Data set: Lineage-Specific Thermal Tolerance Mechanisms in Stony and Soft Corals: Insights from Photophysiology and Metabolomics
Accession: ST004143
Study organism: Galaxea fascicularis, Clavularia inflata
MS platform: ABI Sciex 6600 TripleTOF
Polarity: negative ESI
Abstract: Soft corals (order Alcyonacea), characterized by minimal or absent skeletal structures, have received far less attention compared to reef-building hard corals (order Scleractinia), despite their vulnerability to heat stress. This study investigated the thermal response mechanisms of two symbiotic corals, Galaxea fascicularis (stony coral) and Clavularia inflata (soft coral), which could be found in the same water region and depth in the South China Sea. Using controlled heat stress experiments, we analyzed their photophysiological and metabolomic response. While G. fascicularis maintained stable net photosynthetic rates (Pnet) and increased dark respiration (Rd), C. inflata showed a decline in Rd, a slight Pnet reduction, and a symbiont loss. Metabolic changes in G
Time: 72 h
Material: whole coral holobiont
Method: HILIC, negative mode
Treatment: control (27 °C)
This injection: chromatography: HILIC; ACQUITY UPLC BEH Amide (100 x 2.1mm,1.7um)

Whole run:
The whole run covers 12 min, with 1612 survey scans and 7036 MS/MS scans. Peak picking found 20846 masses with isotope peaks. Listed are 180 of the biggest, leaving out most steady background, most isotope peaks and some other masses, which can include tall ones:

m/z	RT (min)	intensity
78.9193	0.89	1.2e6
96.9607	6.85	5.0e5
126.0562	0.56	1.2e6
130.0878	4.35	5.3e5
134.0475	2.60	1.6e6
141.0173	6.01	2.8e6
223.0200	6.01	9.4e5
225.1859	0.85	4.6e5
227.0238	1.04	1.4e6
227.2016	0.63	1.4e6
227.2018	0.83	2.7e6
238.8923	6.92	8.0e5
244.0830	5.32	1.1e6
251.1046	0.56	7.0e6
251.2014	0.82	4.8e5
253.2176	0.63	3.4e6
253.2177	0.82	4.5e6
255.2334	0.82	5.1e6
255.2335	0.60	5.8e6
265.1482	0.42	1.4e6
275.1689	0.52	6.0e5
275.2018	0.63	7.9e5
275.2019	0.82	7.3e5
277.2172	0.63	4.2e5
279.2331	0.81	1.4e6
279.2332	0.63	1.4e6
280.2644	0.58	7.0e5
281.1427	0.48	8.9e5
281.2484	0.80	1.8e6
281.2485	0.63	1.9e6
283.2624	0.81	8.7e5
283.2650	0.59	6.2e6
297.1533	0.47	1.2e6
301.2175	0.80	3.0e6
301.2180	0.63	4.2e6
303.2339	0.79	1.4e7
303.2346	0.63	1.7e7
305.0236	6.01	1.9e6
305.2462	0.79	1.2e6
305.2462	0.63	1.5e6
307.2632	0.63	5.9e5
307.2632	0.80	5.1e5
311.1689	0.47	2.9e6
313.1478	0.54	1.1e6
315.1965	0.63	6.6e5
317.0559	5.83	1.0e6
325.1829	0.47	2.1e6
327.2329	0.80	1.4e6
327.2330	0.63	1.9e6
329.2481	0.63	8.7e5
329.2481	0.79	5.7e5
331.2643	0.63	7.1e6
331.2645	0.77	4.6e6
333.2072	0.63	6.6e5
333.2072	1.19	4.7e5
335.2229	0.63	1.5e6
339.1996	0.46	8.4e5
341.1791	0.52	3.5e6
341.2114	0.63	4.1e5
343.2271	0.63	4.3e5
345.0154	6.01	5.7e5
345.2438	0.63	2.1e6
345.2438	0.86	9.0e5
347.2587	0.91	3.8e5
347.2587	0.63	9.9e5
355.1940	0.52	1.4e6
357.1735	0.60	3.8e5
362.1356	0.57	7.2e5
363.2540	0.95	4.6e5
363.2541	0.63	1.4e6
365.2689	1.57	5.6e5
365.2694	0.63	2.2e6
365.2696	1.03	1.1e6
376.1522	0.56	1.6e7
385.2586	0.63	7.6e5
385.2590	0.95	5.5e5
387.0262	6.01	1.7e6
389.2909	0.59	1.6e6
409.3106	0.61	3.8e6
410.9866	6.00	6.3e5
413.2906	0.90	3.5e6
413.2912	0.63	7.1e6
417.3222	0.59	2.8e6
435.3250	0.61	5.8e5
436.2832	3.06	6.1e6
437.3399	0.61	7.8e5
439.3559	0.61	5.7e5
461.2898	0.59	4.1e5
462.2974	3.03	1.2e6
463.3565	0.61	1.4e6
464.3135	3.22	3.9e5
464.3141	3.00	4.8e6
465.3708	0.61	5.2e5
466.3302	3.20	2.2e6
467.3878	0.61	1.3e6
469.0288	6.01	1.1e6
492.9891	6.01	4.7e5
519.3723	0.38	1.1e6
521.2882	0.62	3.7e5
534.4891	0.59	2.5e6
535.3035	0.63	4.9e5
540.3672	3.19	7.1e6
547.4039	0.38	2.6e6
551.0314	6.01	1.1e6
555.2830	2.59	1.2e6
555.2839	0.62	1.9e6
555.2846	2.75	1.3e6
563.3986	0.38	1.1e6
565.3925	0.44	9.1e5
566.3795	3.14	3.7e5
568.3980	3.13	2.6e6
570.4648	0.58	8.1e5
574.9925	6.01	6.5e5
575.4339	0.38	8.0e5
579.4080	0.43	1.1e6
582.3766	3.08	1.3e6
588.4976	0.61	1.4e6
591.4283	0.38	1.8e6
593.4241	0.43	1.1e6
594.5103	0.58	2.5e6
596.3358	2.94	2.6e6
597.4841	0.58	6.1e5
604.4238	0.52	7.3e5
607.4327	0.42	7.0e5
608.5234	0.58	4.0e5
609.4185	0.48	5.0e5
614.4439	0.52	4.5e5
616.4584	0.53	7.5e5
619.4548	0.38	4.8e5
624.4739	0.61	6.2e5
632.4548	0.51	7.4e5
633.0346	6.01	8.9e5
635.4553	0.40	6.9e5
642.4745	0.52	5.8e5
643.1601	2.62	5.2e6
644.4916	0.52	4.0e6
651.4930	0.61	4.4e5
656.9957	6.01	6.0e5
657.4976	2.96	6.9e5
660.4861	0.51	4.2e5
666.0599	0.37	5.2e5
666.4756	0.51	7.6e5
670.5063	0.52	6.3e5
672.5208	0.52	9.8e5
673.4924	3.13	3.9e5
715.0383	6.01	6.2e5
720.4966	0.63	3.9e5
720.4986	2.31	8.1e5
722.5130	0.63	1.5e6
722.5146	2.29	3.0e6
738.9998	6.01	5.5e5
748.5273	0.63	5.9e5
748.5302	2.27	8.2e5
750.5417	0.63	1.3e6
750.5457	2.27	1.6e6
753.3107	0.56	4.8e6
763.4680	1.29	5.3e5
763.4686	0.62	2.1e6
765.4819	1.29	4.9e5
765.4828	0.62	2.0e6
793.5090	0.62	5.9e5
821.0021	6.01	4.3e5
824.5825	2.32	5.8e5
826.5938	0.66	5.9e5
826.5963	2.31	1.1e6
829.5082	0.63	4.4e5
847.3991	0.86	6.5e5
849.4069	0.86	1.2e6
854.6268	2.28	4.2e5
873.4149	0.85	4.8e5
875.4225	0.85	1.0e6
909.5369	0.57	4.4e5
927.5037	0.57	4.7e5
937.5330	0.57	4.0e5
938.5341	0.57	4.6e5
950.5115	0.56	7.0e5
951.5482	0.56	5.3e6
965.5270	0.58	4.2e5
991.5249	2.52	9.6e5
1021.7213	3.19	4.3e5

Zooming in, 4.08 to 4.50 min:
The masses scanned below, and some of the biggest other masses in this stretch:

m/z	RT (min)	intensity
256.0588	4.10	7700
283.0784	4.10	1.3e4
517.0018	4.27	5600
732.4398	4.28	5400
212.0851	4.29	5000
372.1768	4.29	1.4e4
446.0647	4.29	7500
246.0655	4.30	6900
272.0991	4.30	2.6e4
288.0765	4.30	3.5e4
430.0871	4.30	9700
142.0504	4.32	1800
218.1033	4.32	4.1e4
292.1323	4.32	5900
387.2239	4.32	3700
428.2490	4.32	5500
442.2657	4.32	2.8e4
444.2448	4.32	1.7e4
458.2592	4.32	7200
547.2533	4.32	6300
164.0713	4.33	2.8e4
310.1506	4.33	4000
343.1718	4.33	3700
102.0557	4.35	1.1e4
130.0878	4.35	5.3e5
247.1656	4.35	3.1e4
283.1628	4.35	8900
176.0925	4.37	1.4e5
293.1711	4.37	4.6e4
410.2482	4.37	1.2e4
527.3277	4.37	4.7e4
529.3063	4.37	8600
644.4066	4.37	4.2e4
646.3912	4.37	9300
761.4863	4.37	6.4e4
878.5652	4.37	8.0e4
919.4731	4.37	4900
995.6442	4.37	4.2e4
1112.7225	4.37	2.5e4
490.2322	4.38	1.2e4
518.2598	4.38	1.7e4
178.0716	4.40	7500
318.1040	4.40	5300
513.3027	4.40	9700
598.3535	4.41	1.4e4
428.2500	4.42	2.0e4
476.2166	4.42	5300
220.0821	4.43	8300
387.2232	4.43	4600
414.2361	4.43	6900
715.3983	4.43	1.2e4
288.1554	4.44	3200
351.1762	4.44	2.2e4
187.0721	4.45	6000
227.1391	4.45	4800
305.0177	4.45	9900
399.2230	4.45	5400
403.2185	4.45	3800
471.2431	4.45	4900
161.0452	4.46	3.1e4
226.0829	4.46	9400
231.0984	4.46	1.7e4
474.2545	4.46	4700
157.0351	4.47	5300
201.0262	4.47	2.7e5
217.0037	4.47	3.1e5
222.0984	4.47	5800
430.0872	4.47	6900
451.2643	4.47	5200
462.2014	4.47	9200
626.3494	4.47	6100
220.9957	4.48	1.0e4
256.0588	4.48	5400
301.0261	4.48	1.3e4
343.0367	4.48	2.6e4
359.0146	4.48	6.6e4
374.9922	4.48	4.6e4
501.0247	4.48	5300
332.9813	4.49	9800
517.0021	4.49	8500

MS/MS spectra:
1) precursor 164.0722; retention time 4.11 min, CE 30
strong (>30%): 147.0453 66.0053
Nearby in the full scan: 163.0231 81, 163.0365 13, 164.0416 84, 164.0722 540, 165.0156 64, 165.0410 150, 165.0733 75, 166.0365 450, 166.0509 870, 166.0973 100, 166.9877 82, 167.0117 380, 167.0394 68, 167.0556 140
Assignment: Precursor loses NH3 to 147.0453. C9H10NO2-; most likely C9H11NO2 as [M-H]-. No structure assigned. This scan alone may not settle the call. Estimated probability 0.80.

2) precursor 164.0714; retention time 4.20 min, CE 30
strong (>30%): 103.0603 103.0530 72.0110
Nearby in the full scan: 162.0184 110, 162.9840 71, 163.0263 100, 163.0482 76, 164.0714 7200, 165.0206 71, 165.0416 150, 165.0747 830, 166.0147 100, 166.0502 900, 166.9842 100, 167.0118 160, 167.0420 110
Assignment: Composition C9H10NO2-; not identified further. Some main peaks are unassigned, so the spectrum may be mixed.

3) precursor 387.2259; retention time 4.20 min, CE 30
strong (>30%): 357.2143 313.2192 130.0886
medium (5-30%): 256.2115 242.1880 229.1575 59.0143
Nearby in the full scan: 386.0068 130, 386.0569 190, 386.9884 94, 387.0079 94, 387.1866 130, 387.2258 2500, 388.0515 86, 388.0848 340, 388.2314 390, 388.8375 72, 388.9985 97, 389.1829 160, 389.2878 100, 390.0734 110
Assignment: C17H31N4O6-; most likely C17H32N4O6 as [M-H]-. No structure assigned. Estimated probability 0.92.

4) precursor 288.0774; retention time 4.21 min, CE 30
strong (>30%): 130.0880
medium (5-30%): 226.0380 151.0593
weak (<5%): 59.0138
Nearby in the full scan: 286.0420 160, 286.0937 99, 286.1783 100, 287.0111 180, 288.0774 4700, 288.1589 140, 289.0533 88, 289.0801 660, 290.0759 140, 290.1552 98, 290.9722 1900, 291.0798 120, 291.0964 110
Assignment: Low-mass fragments fit 130.0880 C6H12NO2-.

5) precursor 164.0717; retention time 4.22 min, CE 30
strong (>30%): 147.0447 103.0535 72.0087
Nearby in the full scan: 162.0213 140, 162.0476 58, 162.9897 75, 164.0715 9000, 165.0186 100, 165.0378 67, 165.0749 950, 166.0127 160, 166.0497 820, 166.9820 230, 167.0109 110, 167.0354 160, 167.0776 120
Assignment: Precursor loses NH3 to 147.0447. C9H10NO2-; most likely C9H11NO2 as [M-H]-. No structure assigned. Estimated probability 0.92.
Candidates for C9H11NO2 [M-H]-, with the chance of each:
  Phenylalanine, NC(Cc1ccccc1)C(=O)O 0.37
  other 0.63

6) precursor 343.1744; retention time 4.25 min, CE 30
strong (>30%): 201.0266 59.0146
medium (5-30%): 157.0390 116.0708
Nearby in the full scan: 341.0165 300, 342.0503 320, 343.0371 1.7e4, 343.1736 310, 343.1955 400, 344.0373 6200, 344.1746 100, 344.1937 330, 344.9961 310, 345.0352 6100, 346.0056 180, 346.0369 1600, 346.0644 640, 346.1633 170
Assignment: Low-mass fragments fit 116.0708 C5H10NO2-, 59.0146 C2H3O2-. The spectrum may be mixed.

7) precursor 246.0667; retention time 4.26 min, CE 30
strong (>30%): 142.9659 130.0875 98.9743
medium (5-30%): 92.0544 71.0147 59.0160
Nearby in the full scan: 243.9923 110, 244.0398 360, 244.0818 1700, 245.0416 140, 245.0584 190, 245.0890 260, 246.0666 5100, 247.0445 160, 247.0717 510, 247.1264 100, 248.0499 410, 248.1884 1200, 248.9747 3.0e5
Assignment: Low-mass fragments fit 130.0875 C6H12NO2-, 71.0147 C3H3O2-.

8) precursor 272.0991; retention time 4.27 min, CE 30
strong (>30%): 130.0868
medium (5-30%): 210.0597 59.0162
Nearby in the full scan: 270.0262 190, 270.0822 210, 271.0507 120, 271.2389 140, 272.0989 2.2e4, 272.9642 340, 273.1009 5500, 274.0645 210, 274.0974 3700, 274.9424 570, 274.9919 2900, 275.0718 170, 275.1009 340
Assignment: Not annotated.

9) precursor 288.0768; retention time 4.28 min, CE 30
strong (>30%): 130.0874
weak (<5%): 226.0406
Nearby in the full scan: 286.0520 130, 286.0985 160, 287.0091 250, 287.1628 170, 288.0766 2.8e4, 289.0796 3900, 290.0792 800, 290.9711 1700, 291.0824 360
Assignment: Low-mass fragments fit 130.0874 C6H12NO2-. Ranked ion formulas (unconfirmed): C8H20NO6P2-, score 0.71. Top candidate: [M-H]- of C8H21NO6P2.

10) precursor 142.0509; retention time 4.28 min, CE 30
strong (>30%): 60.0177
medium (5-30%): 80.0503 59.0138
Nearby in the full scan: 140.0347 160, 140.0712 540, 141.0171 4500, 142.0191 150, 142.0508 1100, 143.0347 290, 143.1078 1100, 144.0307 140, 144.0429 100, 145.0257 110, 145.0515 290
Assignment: C6H8NO3-; most likely C6H9NO3 as [M-H]-. No structure assigned. Some main peaks are unassigned, so the spectrum may be mixed.

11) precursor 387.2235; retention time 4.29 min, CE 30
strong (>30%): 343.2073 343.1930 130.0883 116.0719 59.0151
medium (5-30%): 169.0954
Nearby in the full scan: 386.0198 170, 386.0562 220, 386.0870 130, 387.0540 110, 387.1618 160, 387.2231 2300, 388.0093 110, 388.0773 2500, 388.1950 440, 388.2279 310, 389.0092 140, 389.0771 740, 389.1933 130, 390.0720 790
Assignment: Composition C17H31N4O6-; not identified further. This scan alone may not settle the call.

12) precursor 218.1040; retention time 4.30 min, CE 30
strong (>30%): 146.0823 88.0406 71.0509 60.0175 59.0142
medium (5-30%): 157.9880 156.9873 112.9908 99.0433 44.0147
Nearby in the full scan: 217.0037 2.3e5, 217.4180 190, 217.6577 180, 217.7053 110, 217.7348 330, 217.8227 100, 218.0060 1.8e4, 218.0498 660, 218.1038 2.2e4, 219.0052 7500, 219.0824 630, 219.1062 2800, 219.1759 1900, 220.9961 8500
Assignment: Composition C9H16NO5-; not identified further. This scan alone may not settle the call. Estimated probability 0.96.

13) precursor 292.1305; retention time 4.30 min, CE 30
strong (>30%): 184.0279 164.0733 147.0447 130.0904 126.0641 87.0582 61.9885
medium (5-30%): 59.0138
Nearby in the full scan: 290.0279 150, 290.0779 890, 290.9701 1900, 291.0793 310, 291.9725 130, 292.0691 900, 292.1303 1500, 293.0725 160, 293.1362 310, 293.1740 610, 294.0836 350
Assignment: Tentative composition C14H18N3O4-.

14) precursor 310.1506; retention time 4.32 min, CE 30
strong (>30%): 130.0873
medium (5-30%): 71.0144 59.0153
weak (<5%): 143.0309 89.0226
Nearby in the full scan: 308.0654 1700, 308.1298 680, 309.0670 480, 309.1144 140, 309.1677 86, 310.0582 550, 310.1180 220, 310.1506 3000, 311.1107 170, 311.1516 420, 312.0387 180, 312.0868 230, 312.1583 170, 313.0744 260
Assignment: Precursor loses C6H12O6 to 130.0873. Tentative composition C12H24NO8-. Estimated probability 0.83.

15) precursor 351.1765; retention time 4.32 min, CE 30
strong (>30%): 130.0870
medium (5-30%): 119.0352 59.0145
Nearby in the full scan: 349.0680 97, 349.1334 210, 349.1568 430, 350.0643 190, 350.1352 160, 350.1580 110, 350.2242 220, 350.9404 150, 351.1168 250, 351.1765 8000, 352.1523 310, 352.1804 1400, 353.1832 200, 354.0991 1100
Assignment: Tentative composition C14H27N2O8-. Estimated probability 0.52.

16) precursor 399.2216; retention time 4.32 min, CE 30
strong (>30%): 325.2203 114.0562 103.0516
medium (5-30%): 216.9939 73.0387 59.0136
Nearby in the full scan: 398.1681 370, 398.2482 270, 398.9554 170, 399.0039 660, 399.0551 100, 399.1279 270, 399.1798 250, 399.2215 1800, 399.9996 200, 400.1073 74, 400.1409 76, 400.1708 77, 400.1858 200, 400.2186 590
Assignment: Precursor loses C2H2O3 to 325.2203. Low-mass fragments fit 114.0562 C5H8NO2-, 59.0136 C2H3O2-.

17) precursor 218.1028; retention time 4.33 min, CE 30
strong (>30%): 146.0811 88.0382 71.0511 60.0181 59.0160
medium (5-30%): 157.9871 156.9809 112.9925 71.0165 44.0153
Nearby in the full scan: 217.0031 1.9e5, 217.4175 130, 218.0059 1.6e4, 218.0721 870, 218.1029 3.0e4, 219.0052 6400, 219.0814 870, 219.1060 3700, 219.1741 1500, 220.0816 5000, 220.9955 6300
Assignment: Composition C9H16NO5-; not identified further. This scan alone may not settle the call.

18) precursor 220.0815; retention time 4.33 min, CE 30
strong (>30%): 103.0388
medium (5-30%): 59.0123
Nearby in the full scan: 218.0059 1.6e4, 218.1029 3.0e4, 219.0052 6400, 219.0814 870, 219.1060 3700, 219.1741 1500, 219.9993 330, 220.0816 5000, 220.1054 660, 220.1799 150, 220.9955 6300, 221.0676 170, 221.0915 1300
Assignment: Composition C8H14NO6-; not identified further. This scan alone may not settle the call.

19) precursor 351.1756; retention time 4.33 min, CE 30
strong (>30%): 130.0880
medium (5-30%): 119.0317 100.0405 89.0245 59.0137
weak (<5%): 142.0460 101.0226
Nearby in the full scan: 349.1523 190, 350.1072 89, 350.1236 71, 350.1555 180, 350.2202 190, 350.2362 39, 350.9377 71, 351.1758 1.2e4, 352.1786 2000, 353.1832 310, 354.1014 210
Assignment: Tentative composition C14H27N2O8-. Estimated probability 0.52.

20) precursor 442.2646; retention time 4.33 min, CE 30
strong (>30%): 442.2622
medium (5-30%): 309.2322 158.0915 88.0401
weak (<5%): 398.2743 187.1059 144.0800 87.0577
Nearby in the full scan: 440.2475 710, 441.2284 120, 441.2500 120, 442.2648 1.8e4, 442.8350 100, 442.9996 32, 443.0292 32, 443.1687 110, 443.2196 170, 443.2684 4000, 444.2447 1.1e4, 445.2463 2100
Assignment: Precursor loses CO2 to 398.2743. Low-mass fragments fit 88.0401 C3H6NO2-.

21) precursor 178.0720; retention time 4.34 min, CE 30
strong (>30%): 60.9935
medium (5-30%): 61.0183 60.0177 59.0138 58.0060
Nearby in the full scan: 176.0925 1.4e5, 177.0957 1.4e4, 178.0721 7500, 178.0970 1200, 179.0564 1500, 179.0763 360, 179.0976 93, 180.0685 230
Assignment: Composition C6H12NO5-; not identified further. Estimated probability 0.99.

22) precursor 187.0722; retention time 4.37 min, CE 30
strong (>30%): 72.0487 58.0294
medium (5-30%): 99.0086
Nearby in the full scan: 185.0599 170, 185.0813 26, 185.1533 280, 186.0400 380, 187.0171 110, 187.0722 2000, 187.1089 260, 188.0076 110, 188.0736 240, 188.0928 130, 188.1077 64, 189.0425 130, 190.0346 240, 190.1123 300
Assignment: Precursor loses C5H7NO3 to 58.0294. C7H11N2O4-; most likely C7H12N2O4 as [M-H]-. No structure assigned. Estimated probability 0.83.

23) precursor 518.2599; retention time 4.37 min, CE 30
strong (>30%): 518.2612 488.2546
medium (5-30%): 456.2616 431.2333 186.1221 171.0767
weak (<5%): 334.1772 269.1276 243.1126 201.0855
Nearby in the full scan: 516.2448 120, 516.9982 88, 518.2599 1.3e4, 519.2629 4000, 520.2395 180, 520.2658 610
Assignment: C25H36N5O7-; most likely C25H37N5O7 as [M-H]-. No structure assigned.

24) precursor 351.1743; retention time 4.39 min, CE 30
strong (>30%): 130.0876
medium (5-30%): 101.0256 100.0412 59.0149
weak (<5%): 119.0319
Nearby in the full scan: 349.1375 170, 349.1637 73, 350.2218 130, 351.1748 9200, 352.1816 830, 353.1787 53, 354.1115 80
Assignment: Low-mass fragments fit 130.0876 C6H12NO2-, 100.0412 C4H6NO2-.

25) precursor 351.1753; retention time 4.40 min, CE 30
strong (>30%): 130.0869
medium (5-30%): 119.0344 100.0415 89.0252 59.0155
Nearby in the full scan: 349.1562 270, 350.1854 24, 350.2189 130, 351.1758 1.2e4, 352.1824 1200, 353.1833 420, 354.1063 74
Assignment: Tentative composition C14H27N2O8-. Estimated probability 0.52.

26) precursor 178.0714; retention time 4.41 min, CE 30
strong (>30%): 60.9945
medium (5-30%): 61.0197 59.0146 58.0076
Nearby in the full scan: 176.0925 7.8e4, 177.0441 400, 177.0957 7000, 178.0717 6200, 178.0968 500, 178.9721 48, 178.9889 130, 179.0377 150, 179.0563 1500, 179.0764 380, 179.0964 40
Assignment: Tentative composition C6H12NO5-. Another ion of the same compound would help confirm this.

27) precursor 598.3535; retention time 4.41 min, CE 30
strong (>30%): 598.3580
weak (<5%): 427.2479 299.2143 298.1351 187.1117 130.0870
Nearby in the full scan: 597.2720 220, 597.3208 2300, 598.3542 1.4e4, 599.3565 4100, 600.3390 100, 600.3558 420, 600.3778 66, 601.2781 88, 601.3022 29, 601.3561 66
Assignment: Ranked ion formulas (unconfirmed): C30H52N3O7S-, score 0.39.

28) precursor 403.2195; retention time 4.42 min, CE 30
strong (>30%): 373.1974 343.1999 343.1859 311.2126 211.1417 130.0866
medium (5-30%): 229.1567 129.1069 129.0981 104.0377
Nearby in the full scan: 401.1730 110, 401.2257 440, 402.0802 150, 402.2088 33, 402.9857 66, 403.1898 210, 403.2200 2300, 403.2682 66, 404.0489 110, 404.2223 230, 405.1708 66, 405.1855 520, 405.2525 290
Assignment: Precursor loses C2H4O2 to 343.1999. Tentative composition C17H31N4O7-.

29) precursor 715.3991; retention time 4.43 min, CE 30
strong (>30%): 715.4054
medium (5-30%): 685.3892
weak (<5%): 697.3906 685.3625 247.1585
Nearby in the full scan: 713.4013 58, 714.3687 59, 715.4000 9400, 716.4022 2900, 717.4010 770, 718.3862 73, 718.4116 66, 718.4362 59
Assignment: Precursor loses H2O to 697.3906, CH2O to 685.3892. Tentative composition C32H51N12O7-. Estimated probability 0.56.

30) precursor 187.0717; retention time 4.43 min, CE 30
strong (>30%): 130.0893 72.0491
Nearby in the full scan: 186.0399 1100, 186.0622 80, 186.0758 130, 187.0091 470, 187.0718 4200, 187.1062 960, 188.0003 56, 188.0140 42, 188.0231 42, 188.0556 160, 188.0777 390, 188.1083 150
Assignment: Tentative composition C7H11N2O4-. This scan alone may not settle the call. Some main peaks are unassigned, so the spectrum may be mixed.

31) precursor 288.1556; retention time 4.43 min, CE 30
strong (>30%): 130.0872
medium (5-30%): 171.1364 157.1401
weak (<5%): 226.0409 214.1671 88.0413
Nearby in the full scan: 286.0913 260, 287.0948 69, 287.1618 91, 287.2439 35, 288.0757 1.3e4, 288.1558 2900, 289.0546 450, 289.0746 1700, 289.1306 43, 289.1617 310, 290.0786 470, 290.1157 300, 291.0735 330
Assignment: Ranked ion formulas (unconfirmed): C12H22N3O5-, score 0.16. The spectrum may be mixed.

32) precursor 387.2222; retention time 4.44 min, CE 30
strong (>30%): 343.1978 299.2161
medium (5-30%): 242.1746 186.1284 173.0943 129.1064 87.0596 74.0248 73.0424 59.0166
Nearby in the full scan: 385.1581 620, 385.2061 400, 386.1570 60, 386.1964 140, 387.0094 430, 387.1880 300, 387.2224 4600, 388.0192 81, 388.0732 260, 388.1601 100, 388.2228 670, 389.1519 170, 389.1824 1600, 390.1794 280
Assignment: Composition C17H31N4O6-; not identified further. This scan alone may not settle the call.

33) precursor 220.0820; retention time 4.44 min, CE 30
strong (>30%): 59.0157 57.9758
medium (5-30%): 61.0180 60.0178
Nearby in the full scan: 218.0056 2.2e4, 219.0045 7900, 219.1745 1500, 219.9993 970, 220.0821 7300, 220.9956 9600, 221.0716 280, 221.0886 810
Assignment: Tentative composition C8H14NO6-. This scan alone may not settle the call. Some main peaks are unassigned, so the spectrum may be mixed.

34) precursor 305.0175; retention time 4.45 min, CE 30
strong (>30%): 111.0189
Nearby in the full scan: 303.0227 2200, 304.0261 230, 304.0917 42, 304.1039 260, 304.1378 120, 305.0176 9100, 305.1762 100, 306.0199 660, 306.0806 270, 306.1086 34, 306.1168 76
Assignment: Tentative composition C7H13O11S-. Another ion of the same compound would help confirm this. Some main peaks are unassigned, so the spectrum may be mixed.

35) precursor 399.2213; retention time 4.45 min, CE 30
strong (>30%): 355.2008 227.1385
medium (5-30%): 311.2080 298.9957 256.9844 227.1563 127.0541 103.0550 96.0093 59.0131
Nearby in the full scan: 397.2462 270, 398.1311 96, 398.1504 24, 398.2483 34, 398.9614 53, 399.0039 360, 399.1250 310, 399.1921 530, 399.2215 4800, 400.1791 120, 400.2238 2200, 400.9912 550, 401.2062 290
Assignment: Low-mass fragments fit 103.0550 C8H7-, 96.0093 C4H2NO2-, 59.0131 C2H3O2-.

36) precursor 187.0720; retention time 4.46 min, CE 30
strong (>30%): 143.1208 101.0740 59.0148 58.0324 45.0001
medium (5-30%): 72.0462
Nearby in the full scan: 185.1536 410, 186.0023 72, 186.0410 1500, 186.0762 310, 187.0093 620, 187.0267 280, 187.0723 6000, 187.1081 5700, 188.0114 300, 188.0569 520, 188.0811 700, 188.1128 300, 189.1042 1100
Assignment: C7H11N2O4-; most likely C7H12N2O4 as [M-H]-. No structure assigned. Some main peaks are unassigned, so the spectrum may be mixed. The spectrum may be mixed.

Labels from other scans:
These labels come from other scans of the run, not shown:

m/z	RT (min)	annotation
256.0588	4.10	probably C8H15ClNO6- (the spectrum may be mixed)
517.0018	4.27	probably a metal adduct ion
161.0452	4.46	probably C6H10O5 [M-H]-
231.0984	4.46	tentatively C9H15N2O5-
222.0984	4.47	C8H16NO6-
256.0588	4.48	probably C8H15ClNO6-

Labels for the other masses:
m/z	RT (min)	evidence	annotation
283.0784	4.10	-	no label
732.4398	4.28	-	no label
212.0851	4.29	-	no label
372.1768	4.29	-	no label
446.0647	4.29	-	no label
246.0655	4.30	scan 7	no label
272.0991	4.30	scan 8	no label
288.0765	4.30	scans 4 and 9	no label
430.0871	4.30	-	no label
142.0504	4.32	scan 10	probably C6H9NO3 [M-H]- (the spectrum may be mixed)
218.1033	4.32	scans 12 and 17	probably C9H16NO5-
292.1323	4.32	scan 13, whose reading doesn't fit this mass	no label
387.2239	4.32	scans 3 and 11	probably C17H32N4O6 [M-H]-
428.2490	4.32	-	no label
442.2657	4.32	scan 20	no label
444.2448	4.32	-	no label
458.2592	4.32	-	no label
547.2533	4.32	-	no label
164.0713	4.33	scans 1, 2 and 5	probably C9H11NO2 [M-H]-
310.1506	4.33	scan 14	tentatively C12H24NO8-
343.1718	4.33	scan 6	no label
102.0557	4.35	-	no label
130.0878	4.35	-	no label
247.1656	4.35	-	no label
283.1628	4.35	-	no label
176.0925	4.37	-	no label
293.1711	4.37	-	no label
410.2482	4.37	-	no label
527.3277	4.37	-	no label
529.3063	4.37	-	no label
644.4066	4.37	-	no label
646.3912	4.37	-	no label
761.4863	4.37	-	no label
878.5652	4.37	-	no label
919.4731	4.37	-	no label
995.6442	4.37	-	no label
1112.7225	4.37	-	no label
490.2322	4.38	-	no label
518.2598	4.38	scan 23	probably C25H37N5O7 [M-H]-
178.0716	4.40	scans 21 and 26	C6H12NO5-
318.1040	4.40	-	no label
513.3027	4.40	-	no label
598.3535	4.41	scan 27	no label
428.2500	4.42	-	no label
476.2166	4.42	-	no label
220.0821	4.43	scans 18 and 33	probably C8H14NO6-
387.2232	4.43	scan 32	probably C17H31N4O6-
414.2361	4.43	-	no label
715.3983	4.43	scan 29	tentatively C32H51N12O7-
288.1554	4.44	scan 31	no label
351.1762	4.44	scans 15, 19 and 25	tentatively C14H27N2O8-
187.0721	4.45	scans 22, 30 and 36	probably C7H12N2O4 [M-H]-
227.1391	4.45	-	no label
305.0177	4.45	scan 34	tentatively C7H13O11S- (the spectrum may be mixed)
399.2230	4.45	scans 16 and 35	no label
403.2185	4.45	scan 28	tentatively C17H31N4O7-
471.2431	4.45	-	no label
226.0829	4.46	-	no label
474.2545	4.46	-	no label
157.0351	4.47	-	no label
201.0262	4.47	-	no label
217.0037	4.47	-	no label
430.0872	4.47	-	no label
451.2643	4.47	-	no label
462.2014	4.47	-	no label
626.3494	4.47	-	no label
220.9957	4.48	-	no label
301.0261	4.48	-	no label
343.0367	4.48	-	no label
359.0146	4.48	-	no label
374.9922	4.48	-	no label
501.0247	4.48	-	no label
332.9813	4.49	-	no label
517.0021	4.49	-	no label